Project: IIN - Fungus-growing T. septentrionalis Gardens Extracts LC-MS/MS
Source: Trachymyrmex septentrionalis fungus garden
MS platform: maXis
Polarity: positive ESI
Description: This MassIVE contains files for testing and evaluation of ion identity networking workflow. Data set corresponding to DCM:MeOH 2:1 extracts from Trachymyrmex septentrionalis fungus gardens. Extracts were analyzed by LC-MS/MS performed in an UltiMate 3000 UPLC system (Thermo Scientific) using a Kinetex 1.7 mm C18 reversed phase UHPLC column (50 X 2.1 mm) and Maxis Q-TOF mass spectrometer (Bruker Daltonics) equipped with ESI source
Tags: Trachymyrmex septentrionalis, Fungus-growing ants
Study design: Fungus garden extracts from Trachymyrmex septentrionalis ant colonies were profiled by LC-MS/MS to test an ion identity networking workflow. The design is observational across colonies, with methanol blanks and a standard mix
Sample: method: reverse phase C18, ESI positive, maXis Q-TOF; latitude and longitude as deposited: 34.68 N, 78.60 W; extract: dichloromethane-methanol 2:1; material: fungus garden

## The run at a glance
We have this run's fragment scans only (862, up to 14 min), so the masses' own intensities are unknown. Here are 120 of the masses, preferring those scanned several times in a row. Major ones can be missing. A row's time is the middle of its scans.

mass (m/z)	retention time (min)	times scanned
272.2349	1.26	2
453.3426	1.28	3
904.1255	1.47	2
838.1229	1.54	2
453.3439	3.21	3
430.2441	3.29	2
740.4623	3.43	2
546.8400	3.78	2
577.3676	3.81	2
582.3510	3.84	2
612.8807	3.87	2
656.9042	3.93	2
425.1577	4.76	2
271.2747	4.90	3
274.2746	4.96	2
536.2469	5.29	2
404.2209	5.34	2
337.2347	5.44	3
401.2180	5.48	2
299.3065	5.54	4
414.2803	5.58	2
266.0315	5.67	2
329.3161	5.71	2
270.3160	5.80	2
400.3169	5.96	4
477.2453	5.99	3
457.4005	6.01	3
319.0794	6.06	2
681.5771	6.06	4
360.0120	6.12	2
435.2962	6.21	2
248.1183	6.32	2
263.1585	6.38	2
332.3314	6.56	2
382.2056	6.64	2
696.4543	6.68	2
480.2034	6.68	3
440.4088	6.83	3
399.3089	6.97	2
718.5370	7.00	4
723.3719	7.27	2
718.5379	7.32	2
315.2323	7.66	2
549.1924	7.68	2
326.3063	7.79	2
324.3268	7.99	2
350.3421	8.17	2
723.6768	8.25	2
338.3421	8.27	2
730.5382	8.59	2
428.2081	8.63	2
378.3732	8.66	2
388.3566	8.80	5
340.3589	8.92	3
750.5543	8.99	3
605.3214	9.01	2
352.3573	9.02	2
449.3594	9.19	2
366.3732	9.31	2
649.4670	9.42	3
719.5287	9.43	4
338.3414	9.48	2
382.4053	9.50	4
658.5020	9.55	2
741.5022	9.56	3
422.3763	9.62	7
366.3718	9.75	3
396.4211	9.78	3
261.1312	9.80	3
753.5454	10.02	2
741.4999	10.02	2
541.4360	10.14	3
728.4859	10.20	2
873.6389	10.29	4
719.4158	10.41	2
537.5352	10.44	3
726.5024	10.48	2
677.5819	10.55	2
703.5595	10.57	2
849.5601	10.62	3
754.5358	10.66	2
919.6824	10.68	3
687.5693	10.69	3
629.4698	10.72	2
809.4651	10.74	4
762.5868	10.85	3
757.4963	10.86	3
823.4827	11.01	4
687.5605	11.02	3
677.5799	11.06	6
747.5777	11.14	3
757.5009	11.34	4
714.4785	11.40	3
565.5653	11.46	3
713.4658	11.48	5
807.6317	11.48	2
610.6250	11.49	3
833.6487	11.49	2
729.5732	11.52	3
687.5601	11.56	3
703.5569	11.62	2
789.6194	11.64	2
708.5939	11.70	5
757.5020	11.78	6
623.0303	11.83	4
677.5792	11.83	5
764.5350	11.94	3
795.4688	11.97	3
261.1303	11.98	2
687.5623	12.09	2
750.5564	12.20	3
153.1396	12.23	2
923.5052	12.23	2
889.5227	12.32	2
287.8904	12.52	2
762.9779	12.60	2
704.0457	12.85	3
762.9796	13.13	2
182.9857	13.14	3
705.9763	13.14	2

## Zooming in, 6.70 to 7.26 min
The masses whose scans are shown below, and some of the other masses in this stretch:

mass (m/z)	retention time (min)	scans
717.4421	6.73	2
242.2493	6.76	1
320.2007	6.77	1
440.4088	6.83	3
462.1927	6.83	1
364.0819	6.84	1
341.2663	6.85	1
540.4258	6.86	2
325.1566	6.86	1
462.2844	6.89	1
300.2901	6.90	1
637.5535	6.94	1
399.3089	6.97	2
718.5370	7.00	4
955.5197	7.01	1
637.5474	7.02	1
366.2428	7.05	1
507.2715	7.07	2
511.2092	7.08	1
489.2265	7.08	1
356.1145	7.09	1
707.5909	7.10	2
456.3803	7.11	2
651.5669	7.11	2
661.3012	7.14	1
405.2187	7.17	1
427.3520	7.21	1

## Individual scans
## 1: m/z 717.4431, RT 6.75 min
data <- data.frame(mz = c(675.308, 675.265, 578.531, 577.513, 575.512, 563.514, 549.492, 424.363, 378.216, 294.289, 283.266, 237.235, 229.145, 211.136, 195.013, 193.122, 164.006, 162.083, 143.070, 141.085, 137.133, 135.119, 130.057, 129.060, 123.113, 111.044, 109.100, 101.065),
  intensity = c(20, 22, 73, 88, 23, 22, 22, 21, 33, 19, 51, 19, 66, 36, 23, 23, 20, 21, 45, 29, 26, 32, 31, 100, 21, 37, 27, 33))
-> Fragments with one fitting formula: 137.133 C10H17+.

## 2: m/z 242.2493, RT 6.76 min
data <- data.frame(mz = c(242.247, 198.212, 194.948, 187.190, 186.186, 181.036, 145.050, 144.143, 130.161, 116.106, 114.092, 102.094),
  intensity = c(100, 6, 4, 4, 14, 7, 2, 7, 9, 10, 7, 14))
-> Tentative composition C15H32NO+.

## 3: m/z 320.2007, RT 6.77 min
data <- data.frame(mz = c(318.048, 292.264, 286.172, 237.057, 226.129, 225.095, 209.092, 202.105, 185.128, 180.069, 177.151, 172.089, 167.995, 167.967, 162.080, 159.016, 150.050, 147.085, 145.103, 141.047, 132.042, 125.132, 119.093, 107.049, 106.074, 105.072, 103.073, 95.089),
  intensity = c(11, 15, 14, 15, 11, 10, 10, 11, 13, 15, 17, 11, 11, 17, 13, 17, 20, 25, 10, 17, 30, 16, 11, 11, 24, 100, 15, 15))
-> Tentative composition C22H26NO+. A better scan would help confirm this. Some main peaks are unassigned, so the spectrum may be mixed.

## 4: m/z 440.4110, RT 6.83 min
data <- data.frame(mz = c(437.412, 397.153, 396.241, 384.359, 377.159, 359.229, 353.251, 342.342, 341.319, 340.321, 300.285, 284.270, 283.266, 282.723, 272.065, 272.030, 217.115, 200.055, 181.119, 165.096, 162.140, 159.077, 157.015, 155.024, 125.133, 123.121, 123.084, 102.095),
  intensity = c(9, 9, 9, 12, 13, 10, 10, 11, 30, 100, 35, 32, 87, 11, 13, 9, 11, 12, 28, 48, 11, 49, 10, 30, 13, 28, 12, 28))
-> Ion formula C27H54NO3+; adduct and structure open. A better scan would help confirm this. Some main peaks are unassigned, so the spectrum may be mixed.

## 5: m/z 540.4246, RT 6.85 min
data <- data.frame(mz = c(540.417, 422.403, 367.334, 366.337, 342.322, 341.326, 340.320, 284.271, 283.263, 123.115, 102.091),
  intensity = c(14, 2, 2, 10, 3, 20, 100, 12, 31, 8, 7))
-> Likely formula C31H57NO6 ([M+H]+, ion C31H58NO6+). Confidence 0.80. Class: Fatty Acyls.
Chance of each structure for C31H57NO6 [M+H]+: CCCCCCCCCCCCCCCC(=O)OCCN1C(C)(C)CC(OC(=O)CCC(=O)O)CC1(C)C (in silico) 23%; other 77%
Peak formulas, by exact mass: 102.091 C5H12NO+; 283.263 C18H35O2+; 340.320 C21H42NO2+; 366.337 C23H44NO2+

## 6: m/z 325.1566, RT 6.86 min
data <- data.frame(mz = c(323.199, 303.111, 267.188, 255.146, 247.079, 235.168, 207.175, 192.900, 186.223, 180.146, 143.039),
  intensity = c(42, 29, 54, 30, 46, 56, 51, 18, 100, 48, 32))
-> Tentative composition C22H22NaO+. Another ion of the same compound would help confirm this. Some main peaks are unassigned, so the spectrum may be mixed.

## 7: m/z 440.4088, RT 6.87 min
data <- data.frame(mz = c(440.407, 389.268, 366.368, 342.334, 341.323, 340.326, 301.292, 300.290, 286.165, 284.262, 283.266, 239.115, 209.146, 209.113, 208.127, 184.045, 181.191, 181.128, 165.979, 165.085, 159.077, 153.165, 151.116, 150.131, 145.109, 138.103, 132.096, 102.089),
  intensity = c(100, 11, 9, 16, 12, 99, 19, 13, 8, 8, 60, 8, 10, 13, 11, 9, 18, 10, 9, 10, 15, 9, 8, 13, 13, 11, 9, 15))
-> Ion formula C27H54NO3+; adduct and structure open. A better scan would help confirm this. Some main peaks are unassigned, so the spectrum may be mixed.

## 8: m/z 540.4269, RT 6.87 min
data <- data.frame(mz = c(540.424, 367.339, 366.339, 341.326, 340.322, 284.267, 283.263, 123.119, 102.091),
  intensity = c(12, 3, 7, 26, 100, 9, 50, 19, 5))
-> Likely formula C31H57NO6 ([M+H]+, ion C31H58NO6+). Confidence 0.81. Class: Fatty Acyls.
Chance of each structure for C31H57NO6 [M+H]+: CCCCCCCCCCCCCCCC(=O)OCCN1C(C)(C)CC(OC(=O)CCC(=O)O)CC1(C)C (in silico) 23%; other 77%
Peak formulas, by exact mass: 102.091 C5H12NO+; 283.263 C18H35O2+; 340.322 C21H42NO2+; 366.339 C23H44NO2+; 540.424 C31H58NO6+ (precursor)

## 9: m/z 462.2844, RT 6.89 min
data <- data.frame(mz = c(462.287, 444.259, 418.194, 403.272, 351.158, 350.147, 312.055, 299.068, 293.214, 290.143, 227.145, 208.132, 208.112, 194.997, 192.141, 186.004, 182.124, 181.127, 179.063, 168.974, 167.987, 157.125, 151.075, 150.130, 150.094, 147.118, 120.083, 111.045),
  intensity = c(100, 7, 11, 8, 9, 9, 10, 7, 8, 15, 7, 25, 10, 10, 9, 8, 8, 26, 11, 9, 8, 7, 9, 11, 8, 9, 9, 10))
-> Fragments with one fitting formula: 147.118 C11H15+, 111.045 C6H7O2+.

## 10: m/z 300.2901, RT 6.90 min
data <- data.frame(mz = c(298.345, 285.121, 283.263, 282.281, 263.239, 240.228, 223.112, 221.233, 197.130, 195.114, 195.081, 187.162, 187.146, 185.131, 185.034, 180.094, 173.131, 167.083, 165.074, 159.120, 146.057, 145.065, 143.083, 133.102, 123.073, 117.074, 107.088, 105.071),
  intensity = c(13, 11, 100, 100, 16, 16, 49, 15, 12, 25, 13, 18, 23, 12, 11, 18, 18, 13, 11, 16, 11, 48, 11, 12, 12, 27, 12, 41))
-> Ion formula C18H38NO2+; adduct and structure open. Some main peaks are unassigned, so the spectrum may be mixed.

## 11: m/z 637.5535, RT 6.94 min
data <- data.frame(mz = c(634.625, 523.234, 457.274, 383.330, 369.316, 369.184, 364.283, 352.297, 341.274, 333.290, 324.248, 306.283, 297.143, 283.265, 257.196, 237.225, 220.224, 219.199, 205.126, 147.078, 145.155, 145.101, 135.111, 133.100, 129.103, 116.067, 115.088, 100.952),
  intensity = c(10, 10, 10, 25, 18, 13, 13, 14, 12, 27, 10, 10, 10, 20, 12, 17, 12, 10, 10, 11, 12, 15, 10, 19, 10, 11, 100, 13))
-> Tentative composition C38H73N2O5+. A better scan would help confirm this. Some main peaks are unassigned, so the spectrum may be mixed.

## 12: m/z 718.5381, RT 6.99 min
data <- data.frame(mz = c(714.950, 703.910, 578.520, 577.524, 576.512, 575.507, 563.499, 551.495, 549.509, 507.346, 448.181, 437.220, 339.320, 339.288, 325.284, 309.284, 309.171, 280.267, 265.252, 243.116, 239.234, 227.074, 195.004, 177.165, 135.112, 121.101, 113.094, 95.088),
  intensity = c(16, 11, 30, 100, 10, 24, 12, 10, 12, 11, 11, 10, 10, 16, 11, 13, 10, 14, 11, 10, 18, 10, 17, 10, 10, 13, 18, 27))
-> Lipid: PE 34:1 (C39H76NO8P, [M+H]+). Only the total of carbons and double bonds is known.
Peak formulas, by exact mass: 121.101 C9H13+; 177.165 C13H21+; 195.004 C5H8O6P+; 265.252 C18H33O+; 309.171 C17H25O5+; 339.288 C21H39O3+; 507.346 C26H52O7P+; 575.507 C37H67O4+

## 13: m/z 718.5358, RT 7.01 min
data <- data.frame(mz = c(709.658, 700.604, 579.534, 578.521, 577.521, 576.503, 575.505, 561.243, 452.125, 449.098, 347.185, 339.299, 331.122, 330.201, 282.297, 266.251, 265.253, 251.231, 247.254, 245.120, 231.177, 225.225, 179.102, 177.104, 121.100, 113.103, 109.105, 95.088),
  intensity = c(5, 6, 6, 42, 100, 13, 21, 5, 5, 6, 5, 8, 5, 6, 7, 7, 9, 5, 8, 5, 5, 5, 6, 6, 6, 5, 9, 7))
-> Lipid: PE 34:1 (C39H76NO8P, [M+H]+).
Peak formulas, by exact mass: 121.100 C9H13+; 265.253 C18H33O+; 330.201 C13H33NO6P+; 575.505 C37H67O4+; 577.521 C37H69O4+; 579.534 C37H71O4+

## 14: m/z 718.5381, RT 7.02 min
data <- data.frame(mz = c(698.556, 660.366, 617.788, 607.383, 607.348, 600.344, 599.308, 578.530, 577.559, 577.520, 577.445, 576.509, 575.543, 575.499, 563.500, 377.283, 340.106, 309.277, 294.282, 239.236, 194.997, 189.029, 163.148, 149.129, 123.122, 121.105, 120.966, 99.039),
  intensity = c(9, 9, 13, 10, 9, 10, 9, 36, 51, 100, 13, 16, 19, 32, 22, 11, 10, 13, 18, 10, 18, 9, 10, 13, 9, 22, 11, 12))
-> Level 3: PE 34:1 | C39H76NO8P | [M+H]+.
Peak formulas, by exact mass: 163.148 C12H19+; 189.029 C7H10O4P+; 239.236 C16H31O+; 309.277 C20H37O2+; 563.500 C36H67O4+; 575.543 C38H71O3+; 576.509 C33H71NO4P+; 577.520 C37H69O4+; 577.559 C38H73O3+; 578.530 C33H73NO4P+

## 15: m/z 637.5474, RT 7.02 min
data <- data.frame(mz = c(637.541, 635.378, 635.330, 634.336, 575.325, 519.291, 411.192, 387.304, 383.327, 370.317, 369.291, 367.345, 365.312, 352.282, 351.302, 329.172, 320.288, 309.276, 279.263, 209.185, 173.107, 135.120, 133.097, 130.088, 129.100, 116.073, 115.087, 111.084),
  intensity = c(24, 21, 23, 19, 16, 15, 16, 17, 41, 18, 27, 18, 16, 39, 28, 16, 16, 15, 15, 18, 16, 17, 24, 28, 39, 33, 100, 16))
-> Tentative composition C38H73N2O5+. A better scan would help confirm this.

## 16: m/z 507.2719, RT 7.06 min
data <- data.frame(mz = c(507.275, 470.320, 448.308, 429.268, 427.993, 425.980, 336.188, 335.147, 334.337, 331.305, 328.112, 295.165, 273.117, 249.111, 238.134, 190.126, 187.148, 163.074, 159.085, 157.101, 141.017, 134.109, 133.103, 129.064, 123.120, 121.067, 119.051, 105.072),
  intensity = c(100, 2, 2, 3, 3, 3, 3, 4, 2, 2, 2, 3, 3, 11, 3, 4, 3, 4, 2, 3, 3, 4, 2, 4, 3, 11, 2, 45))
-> Tentative composition C29H40NaO6+. Another ion of the same compound would help confirm this.

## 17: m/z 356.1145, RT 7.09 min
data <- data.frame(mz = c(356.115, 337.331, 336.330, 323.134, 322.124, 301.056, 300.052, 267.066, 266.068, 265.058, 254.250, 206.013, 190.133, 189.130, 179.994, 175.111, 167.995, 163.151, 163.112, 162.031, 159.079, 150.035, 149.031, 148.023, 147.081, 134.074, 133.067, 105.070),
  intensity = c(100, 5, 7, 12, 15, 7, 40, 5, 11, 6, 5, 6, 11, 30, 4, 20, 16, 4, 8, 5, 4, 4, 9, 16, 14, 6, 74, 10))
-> Precursor loses C4H8 to 300.052. Fragments with one fitting formula: 105.070 C8H9+.

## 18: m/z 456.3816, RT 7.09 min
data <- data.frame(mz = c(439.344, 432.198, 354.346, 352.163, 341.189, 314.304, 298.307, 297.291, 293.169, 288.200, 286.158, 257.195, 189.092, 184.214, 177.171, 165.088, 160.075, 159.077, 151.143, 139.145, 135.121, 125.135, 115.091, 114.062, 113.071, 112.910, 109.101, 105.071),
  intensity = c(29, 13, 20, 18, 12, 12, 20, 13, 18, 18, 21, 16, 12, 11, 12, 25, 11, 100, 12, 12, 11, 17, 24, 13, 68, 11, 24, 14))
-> Likely formula C25H49N3O4 ([M+H]+, ion C25H50N3O4+).

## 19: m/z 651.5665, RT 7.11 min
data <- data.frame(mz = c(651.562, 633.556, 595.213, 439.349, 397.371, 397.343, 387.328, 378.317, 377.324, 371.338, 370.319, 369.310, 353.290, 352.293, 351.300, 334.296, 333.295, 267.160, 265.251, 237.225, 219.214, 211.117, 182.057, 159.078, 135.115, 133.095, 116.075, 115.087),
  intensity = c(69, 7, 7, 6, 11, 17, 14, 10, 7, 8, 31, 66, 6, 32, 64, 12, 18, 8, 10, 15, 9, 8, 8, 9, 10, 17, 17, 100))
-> Tentative composition C39H75N2O5+. Confidence 0.79.
Chance of each structure for C39H74N2O5 [M+H]+: CCCCCCCCC=CCCCCCCCC(=O)OC(CCCCCCCC)CCCCCCC(=O)NC(CCCN)C(=O)O 19%; CCCCCCC=CCCCCCCCC(=O)OC(CCCCCCCCC)CCCCCCCC(=O)NC(CCCN)C(=O)O 5%; other 76%
Peak formulas, by exact mass: 115.087 C5H11N2O+; 265.251 C18H33O+; 267.160 C15H23O4+; 334.296 C18H40NO4+; 351.300 C21H39N2O2+; 369.310 C21H41N2O3+; 377.324 C21H45O5+; 397.343 C23H45N2O3+; 439.349 C25H47N2O4+; 633.556 C39H73N2O4+; 651.562 C39H75N2O5+ (precursor)

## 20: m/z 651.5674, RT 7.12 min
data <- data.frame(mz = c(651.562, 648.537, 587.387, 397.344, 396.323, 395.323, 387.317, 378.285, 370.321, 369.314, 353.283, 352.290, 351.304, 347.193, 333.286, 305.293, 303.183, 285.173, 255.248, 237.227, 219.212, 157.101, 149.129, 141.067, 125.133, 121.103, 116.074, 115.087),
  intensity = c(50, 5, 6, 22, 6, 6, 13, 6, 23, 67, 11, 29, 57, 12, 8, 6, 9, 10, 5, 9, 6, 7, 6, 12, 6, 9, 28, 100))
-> Tentative composition C39H75N2O5+. A better scan would help confirm this. Confidence 0.77.
Chance of each structure for C39H74N2O5 [M+H]+: CCCCCCCCC=CCCCCCCCC(=O)OC(CCCCCCCC)CCCCCCC(=O)NC(CCCN)C(=O)O 14%; CCCCCCC=CCCCCCCCC(=O)OC(CCCCCCCCC)CCCCCCCC(=O)NC(CCCN)C(=O)O 3%; other 83%
Peak formulas, by exact mass: 115.087 C5H11N2O+; 125.133 C9H17+; 141.067 C6H9N2O2+; 149.129 C6H17N2O2+; 157.101 C12H13+; 219.212 C16H27+; 305.293 C20H37N2+; 351.304 C26H39+; 353.283 C25H37O+; 369.314 C21H41N2O3+; 395.323 C23H43N2O3+; 397.344 C23H45N2O3+; 651.562 C39H75N2O5+ (precursor)

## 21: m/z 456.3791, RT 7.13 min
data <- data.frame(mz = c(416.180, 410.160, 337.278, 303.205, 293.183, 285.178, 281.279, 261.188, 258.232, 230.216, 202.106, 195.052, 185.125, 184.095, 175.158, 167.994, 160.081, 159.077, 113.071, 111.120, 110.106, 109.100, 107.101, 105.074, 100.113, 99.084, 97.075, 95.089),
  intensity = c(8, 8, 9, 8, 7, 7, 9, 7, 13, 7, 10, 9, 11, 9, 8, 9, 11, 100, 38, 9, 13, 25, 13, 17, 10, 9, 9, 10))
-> Likely formula C25H49N3O4 ([M+H]+, ion C25H50N3O4+). Confidence 0.83. Class: Carboxylic acids and derivatives.
Peak formulas, by exact mass: 97.075 C5H9N2+; 100.113 C6H14N+; 109.100 C8H13+; 113.071 C5H9N2O+; 159.077 C6H11N2O3+; 184.095 C9H14NO3+; 202.106 C9H16NO4+; 285.178 C14H25N2O4+

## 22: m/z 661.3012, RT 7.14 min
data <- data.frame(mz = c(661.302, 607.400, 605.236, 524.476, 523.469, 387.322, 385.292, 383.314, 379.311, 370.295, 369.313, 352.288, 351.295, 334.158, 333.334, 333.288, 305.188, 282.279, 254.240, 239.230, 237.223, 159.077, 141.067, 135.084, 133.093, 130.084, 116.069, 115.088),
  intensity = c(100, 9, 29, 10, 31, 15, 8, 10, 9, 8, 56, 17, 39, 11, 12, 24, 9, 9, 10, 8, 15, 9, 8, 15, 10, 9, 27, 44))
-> Precursor loses C4H8 to 605.236. Fragments with one fitting formula: 115.088 C5H11N2O+.

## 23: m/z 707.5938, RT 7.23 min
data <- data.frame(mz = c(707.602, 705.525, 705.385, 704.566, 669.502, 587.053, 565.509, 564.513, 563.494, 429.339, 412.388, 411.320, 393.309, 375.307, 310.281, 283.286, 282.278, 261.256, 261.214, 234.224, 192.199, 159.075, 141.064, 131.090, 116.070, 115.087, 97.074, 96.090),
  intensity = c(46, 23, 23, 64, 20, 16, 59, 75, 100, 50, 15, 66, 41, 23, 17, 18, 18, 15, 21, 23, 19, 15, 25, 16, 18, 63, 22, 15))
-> Fragments with one fitting formula: 116.070 C5H10NO2+, 115.087 C5H11N2O+.

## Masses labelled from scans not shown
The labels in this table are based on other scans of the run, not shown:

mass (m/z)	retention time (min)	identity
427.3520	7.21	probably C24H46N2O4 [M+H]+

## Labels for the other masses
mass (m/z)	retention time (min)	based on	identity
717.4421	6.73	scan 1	unassigned
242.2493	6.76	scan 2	tentatively C15H32NO+
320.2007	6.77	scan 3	tentatively C22H26NO+ (the spectrum may be mixed)
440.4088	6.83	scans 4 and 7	probably C27H54NO3+ (the spectrum may be mixed)
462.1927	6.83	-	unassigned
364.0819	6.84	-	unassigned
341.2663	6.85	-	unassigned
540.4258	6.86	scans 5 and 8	probably C31H57NO6 [M+H]+
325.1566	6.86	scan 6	tentatively C22H22NaO+ (the spectrum may be mixed)
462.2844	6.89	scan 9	unassigned
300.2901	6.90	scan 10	probably C18H38NO2+ (the spectrum may be mixed)
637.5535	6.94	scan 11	tentatively C38H73N2O5+ (the spectrum may be mixed)
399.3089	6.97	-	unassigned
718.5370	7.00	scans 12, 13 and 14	PE 34:1, C39H76NO8P [M+H]+
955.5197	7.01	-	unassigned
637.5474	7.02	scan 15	tentatively C38H73N2O5+
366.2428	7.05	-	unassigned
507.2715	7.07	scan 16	tentatively C29H40NaO6+
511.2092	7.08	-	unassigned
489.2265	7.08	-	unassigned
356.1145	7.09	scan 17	unassigned
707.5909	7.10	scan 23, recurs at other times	unassigned (perhaps background, or a peak's tail)
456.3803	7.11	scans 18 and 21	probably C25H49N3O4 [M+H]+
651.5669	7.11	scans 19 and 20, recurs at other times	tentatively C39H75N2O5+ (perhaps background, or a peak's tail)
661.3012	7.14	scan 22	unassigned
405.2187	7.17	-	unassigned